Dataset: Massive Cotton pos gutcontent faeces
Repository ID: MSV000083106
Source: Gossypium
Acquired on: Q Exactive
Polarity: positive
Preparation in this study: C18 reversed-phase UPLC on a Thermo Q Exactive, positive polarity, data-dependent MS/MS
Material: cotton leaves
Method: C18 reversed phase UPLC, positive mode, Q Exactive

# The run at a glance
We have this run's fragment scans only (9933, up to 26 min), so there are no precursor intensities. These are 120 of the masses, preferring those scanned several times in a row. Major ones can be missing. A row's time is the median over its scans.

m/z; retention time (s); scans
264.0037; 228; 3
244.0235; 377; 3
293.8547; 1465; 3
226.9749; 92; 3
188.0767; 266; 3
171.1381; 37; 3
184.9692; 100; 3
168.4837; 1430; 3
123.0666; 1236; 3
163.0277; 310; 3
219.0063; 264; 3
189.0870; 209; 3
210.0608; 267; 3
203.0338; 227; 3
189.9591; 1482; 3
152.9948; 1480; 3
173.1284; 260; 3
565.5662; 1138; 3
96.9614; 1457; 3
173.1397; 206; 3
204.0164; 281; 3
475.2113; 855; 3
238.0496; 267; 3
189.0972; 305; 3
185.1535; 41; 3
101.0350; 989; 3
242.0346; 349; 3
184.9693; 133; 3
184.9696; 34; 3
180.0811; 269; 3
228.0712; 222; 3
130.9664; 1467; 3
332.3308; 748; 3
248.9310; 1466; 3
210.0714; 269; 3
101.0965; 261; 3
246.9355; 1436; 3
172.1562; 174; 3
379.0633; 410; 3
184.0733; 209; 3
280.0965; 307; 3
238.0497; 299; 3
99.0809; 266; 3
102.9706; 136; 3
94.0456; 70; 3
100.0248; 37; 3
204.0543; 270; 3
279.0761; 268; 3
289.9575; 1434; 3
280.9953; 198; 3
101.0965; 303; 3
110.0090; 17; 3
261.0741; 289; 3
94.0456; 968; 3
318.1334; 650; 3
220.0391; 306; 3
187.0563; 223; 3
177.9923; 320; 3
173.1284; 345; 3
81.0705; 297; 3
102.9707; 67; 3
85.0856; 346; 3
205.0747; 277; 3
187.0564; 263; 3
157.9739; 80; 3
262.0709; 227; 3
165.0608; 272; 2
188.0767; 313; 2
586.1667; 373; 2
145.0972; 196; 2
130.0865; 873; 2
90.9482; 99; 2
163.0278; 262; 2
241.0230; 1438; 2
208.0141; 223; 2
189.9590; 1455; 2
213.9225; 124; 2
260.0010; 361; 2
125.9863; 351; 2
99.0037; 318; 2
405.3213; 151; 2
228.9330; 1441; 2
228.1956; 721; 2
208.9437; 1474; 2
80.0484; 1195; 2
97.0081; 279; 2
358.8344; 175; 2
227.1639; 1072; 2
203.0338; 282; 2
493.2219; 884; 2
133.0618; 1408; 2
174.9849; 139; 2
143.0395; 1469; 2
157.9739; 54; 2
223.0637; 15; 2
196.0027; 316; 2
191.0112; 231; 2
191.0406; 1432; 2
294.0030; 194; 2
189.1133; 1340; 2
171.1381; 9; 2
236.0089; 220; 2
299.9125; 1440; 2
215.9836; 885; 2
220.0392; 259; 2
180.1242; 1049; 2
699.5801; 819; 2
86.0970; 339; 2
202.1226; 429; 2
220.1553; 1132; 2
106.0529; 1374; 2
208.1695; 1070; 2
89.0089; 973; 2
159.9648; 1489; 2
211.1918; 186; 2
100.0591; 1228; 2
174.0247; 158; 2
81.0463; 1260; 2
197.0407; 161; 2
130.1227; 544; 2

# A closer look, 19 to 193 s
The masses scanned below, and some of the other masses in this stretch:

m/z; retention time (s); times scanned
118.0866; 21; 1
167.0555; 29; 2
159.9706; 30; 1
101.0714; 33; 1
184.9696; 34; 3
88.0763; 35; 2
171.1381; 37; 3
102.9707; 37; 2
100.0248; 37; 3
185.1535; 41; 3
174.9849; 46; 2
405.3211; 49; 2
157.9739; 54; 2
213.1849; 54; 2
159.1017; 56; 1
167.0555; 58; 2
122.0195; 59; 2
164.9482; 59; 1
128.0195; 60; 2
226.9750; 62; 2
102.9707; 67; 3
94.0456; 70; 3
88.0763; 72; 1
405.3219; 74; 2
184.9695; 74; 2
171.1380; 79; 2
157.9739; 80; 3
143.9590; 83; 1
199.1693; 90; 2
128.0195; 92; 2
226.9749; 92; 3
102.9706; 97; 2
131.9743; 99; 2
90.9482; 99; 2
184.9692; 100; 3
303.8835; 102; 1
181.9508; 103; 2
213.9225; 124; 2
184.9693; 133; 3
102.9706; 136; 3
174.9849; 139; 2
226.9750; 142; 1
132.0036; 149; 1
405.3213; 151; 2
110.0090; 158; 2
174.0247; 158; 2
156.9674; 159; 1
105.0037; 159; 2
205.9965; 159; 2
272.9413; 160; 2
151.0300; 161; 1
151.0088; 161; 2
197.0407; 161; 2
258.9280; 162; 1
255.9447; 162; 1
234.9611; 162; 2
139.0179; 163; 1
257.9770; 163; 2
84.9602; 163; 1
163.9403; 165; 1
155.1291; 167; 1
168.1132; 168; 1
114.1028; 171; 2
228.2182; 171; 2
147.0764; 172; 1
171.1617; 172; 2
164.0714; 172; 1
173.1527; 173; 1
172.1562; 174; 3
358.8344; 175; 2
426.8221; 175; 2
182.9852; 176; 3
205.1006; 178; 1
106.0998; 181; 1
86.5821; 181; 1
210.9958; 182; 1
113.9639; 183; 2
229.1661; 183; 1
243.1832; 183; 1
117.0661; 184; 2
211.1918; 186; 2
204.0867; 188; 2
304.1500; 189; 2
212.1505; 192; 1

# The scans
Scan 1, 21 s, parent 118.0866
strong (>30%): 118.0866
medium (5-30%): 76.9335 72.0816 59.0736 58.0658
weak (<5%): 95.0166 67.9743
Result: Composition C5H12NO2+; not identified further.

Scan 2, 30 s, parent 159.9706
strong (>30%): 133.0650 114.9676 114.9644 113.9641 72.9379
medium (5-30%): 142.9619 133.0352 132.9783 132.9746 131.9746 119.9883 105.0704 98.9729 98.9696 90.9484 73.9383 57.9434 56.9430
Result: Likely inorganic or metal-containing ion.

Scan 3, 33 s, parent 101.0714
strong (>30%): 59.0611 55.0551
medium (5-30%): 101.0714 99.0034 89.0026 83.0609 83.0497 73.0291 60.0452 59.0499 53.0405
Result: Likely formula C4H8N2O ([M+H]+, ion C4H9N2O+).
Candidates for C4H8N2O [M+H]+, with the chance of each: N'-ethenylacetohydrazide, C=CNNC(C)=O 11% | none of these 89%
Peak formulas, by exact mass: 59.0499 = C3H7O+ | 59.0611 = C2H7N2+ | 60.0452 = C2H6NO+ | 83.0609 = C4H7N2+ | 101.0714 = precursor

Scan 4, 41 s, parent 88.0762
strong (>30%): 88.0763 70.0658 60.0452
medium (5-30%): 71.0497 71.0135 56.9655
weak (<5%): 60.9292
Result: Likely formula C4H9NO ([M+H]+, ion C4H10NO+).
Candidates for C4H9NO [M+H]+, with the chance of each: N-ethylacetamide, CCNC(C)=O 43% | 3-methylazetidin-2-ol, CC1CNC1O 6% | 1-methylazetidin-2-ol, CN1CCC1O 6% | 2-methylazetidin-2-ol, CC1(O)CCN1 4% | none of these 41%
Peak formulas, by exact mass: 60.0452 = C2H6NO+ | 70.0658 = C4H8N+ | 71.0497 = C4H7O+ | 88.0763 = precursor

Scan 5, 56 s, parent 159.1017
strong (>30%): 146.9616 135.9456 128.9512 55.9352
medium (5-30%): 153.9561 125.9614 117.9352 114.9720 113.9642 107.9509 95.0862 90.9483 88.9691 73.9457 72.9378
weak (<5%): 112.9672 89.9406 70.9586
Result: Likely inorganic or metal-containing ion.

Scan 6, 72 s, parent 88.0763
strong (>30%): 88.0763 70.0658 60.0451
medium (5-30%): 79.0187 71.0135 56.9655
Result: Likely formula C4H9NO ([M+H]+, ion C4H10NO+).
Candidates for C4H9NO [M+H]+, with the chance of each: N-ethylacetamide, CCNC(C)=O 43% | 3-methylazetidin-2-ol, CC1CNC1O 6% | 1-methylazetidin-2-ol, CN1CCC1O 6% | 2-methylazetidin-2-ol, CC1(O)CCN1 4% | none of these 41%
Peak formulas, by exact mass: 60.0451 = C2H6NO+ | 70.0658 = C4H8N+ | 88.0763 = precursor

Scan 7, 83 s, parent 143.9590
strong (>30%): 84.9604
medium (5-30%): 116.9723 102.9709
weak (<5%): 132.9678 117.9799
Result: Likely inorganic or metal-containing ion.

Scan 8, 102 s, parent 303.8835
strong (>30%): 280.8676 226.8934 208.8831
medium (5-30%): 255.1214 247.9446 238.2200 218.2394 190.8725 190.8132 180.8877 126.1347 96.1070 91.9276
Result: Likely inorganic or metal-containing ion.

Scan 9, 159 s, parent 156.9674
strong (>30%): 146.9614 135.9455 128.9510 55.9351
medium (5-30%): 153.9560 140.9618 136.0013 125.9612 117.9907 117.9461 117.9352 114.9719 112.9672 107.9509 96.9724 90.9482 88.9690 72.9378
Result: Likely inorganic or metal-containing ion.

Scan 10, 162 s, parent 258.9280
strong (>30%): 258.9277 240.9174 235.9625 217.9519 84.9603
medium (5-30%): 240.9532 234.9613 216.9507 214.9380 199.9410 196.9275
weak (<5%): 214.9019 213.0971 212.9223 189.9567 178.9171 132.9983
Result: Likely inorganic or metal-containing ion.

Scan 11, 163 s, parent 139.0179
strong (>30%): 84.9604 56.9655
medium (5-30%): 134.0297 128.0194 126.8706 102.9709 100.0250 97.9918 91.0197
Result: Likely inorganic or metal-containing ion.

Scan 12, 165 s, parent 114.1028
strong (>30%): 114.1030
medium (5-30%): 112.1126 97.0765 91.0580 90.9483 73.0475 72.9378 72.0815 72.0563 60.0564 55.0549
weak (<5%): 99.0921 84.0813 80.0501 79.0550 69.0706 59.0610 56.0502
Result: Composition C5H12N3+; not identified further. May be an in-source fragment.
Peak formulas, by exact mass: 55.0549 = C4H7+ | 56.0502 = C3H6N+ | 59.0610 = C2H7N2+ | 72.0815 = C4H10N+ | 97.0765 = C5H9N2+ | 114.1030 = precursor

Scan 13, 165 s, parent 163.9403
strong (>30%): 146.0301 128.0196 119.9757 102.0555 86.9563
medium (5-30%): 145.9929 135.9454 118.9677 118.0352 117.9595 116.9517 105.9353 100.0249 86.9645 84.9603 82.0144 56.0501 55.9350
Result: Likely inorganic or metal-containing ion.

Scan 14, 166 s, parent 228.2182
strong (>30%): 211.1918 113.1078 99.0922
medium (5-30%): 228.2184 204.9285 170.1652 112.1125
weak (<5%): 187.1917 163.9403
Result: Likely formula C11H25N5 ([M+H]+, ion C11H26N5+).
Peak formulas, by exact mass: 99.0922 = C5H11N2+ | 112.1125 = C7H14N+ | 113.1078 = C6H13N2+ | 170.1652 = C9H20N3+ | 211.1918 = C11H23N4+ | 228.2184 = precursor

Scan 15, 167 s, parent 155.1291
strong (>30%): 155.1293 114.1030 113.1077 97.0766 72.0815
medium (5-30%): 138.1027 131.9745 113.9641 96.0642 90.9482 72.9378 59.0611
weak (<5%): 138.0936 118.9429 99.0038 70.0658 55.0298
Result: Composition C7H15N4+; not identified further.
Peak formulas, by exact mass: 55.0298 = C2H3N2+ | 59.0611 = C2H7N2+ | 70.0658 = C4H8N+ | 72.0815 = C4H10N+ | 97.0766 = C5H9N2+ | 113.1077 = C6H13N2+ | 114.1030 = C5H12N3+ | 138.1027 = C7H12N3+ | 155.1293 = precursor

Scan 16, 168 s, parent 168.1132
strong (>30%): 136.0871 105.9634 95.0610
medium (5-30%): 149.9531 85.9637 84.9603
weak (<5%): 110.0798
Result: Composition C8H14N3O+; not identified further.
Peak formulas, by exact mass: 95.0610 = C5H7N2+ | 136.0871 = C7H10N3+

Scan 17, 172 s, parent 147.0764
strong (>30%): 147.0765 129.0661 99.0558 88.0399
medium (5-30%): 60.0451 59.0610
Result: Likely formula C5H10N2O3 ([M+H]+, ion C5H11N2O3+).
Peak formulas, by exact mass: 59.0610 = C2H7N2+ | 60.0451 = C2H6NO+ | 88.0399 = C3H6NO2+ | 99.0558 = C4H7N2O+ | 129.0661 = C5H9N2O2+ | 147.0765 = precursor

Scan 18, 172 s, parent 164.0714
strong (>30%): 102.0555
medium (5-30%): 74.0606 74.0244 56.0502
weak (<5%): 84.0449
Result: Low-mass fragments fit 56.0502 C3H6N+. No confident formula. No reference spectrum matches.

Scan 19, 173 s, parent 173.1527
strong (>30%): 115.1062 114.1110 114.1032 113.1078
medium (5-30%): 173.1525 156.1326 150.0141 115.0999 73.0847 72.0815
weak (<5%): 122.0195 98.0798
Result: Low-mass fragments fit 114.1032 C5H12N3+, 113.1078 C6H13N2+. No confident formula. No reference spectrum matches.

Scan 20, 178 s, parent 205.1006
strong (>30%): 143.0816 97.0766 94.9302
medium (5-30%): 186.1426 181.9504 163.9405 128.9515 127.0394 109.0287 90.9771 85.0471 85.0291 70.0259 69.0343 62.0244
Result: Composition C8H17N2O2S+; not identified further. Another ion of the same compound would help confirm this. Much of the strong signal is not assigned to this ion.

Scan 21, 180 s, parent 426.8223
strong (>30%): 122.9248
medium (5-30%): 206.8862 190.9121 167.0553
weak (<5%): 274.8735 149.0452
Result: Likely inorganic or metal-containing ion.

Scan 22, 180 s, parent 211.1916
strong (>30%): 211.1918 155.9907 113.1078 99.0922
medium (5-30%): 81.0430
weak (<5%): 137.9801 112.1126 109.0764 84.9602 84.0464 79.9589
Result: Ion formula probably C11H23N4+.
Peak formulas, by exact mass: 99.0922 = C5H11N2+ | 113.1078 = C6H13N2+ | 211.1918 = precursor

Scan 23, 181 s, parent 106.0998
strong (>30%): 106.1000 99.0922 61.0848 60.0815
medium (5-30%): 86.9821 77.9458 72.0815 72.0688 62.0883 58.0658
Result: Low-mass fragments fit 60.0815 C3H10N+, 58.0658 C3H8N+. No confident formula. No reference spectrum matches.

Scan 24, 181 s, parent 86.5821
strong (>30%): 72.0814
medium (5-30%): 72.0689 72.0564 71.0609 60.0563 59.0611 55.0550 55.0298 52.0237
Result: No confident formula. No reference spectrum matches.

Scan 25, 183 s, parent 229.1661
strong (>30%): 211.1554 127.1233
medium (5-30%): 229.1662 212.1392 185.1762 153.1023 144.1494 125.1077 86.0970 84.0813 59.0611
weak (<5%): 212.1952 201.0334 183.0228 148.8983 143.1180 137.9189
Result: Likely formula C10H20N4O2 ([M+H]+, ion C10H21N4O2+).
Candidates for C10H20N4O2 [M+H]+, with the chance of each: CC(N)=NCCCCC(N=C(C)N)C(=O)O (in silico) 15% | none of these 85%
Peak formulas, by exact mass: 59.0611 = C2H7N2+ | 84.0813 = C5H10N+ | 86.0970 = C5H12N+ | 125.1077 = C7H13N2+ | 127.1233 = C7H15N2+ | 143.1180 = C7H15N2O+ | 144.1494 = C7H18N3+ | 153.1023 = C8H13N2O+ | 185.1762 = C9H21N4+ | 211.1554 = C10H19N4O+ | 229.1662 = precursor

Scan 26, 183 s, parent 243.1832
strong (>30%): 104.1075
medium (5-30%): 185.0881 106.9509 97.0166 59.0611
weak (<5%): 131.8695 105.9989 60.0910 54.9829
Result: Low-mass fragments fit 104.1075 C5H14NO+, 59.0611 C2H7N2+. No confident formula. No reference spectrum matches.

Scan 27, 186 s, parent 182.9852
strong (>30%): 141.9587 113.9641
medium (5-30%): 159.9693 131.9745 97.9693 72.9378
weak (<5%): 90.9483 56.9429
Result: Likely inorganic or metal-containing ion.

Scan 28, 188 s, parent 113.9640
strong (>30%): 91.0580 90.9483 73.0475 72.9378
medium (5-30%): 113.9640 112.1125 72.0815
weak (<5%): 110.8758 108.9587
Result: Probably not a sample metabolite as such: iron adduct ion, FeC2H4NO+. A better scan would help confirm this.

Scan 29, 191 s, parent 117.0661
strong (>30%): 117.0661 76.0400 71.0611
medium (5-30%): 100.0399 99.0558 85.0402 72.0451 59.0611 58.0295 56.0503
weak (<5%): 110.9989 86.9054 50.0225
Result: Composition C4H9N2O2+; not identified further. Likely class: Carboxylic acids and derivatives.
Peak formulas, by exact mass: 56.0503 = C3H6N+ | 58.0295 = C2H4NO+ | 59.0611 = C2H7N2+ | 71.0611 = C3H7N2+ | 72.0451 = C3H6NO+ | 76.0400 = C2H6NO2+ | 85.0402 = C3H5N2O+ | 99.0558 = C4H7N2O+ | 100.0399 = C4H6NO2+ | 117.0661 = precursor

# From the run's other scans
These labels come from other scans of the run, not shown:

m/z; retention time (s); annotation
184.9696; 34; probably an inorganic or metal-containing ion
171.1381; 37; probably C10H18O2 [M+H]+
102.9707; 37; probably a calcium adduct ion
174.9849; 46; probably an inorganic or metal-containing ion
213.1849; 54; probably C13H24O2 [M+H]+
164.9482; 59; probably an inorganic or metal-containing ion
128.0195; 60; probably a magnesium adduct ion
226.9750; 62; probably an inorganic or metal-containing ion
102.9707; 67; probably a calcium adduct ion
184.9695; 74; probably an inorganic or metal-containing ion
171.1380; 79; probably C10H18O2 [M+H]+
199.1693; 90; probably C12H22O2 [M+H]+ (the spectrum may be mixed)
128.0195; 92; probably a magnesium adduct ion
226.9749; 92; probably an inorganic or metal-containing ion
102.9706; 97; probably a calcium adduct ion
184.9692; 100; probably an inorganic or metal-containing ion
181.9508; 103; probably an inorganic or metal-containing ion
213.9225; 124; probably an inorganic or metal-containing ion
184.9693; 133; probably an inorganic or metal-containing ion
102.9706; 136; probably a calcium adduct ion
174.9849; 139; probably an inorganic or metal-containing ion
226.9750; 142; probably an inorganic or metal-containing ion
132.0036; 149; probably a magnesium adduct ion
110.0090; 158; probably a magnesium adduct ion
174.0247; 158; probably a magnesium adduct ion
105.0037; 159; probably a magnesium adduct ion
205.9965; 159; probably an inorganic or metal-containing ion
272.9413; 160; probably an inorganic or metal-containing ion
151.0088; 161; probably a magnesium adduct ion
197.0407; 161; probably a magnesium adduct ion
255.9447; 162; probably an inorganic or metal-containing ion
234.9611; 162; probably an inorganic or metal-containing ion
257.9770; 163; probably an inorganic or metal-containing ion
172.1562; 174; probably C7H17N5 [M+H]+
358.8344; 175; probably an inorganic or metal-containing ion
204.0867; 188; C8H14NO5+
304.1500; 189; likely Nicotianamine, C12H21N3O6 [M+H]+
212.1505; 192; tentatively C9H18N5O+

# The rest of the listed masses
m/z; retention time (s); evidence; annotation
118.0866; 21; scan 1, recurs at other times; probably C5H12NO2+ (perhaps background, or a peak's tail)
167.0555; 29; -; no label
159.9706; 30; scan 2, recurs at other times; probably an inorganic or metal-containing ion (perhaps background, or a peak's tail)
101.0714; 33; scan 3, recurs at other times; probably C4H8N2O [M+H]+ (perhaps background, or a peak's tail)
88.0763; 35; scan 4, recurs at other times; probably C4H9NO [M+H]+ (perhaps background, or a peak's tail)
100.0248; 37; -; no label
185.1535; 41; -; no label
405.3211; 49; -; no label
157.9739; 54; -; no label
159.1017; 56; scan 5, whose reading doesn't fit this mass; no label
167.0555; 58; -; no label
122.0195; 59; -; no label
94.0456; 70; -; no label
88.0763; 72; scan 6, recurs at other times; probably C4H9NO [M+H]+ (perhaps background, or a peak's tail)
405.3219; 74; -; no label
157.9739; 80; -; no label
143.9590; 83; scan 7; probably an inorganic or metal-containing ion
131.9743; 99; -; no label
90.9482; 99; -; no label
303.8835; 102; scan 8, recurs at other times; probably an inorganic or metal-containing ion (perhaps background, or a peak's tail)
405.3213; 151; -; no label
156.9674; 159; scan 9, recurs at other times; probably an inorganic or metal-containing ion (perhaps background, or a peak's tail)
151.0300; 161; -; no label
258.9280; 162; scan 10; probably an inorganic or metal-containing ion
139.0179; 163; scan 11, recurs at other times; probably an inorganic or metal-containing ion (perhaps background, or a peak's tail)
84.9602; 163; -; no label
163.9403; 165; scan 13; probably an inorganic or metal-containing ion
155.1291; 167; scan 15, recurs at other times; C7H15N4+ (perhaps background, or a peak's tail)
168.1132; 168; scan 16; C8H14N3O+
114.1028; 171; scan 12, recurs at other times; probably C5H12N3+ (perhaps background, or a peak's tail)
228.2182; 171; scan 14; probably C11H25N5 [M+H]+
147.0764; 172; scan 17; probably C5H10N2O3 [M+H]+
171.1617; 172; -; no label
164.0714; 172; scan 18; no label
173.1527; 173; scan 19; no label
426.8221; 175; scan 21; probably an inorganic or metal-containing ion
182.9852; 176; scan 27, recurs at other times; probably an inorganic or metal-containing ion (perhaps background, or a peak's tail)
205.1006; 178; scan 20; probably C8H17N2O2S+ (the spectrum may be mixed)
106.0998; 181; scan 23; no label
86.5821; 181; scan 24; no label
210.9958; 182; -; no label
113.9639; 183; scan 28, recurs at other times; probably an iron adduct ion (perhaps background, or a peak's tail)
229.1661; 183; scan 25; probably C10H20N4O2 [M+H]+
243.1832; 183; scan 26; no label
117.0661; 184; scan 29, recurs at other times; C4H9N2O2+ (perhaps background, or a peak's tail)
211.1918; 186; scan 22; tentatively C11H23N4+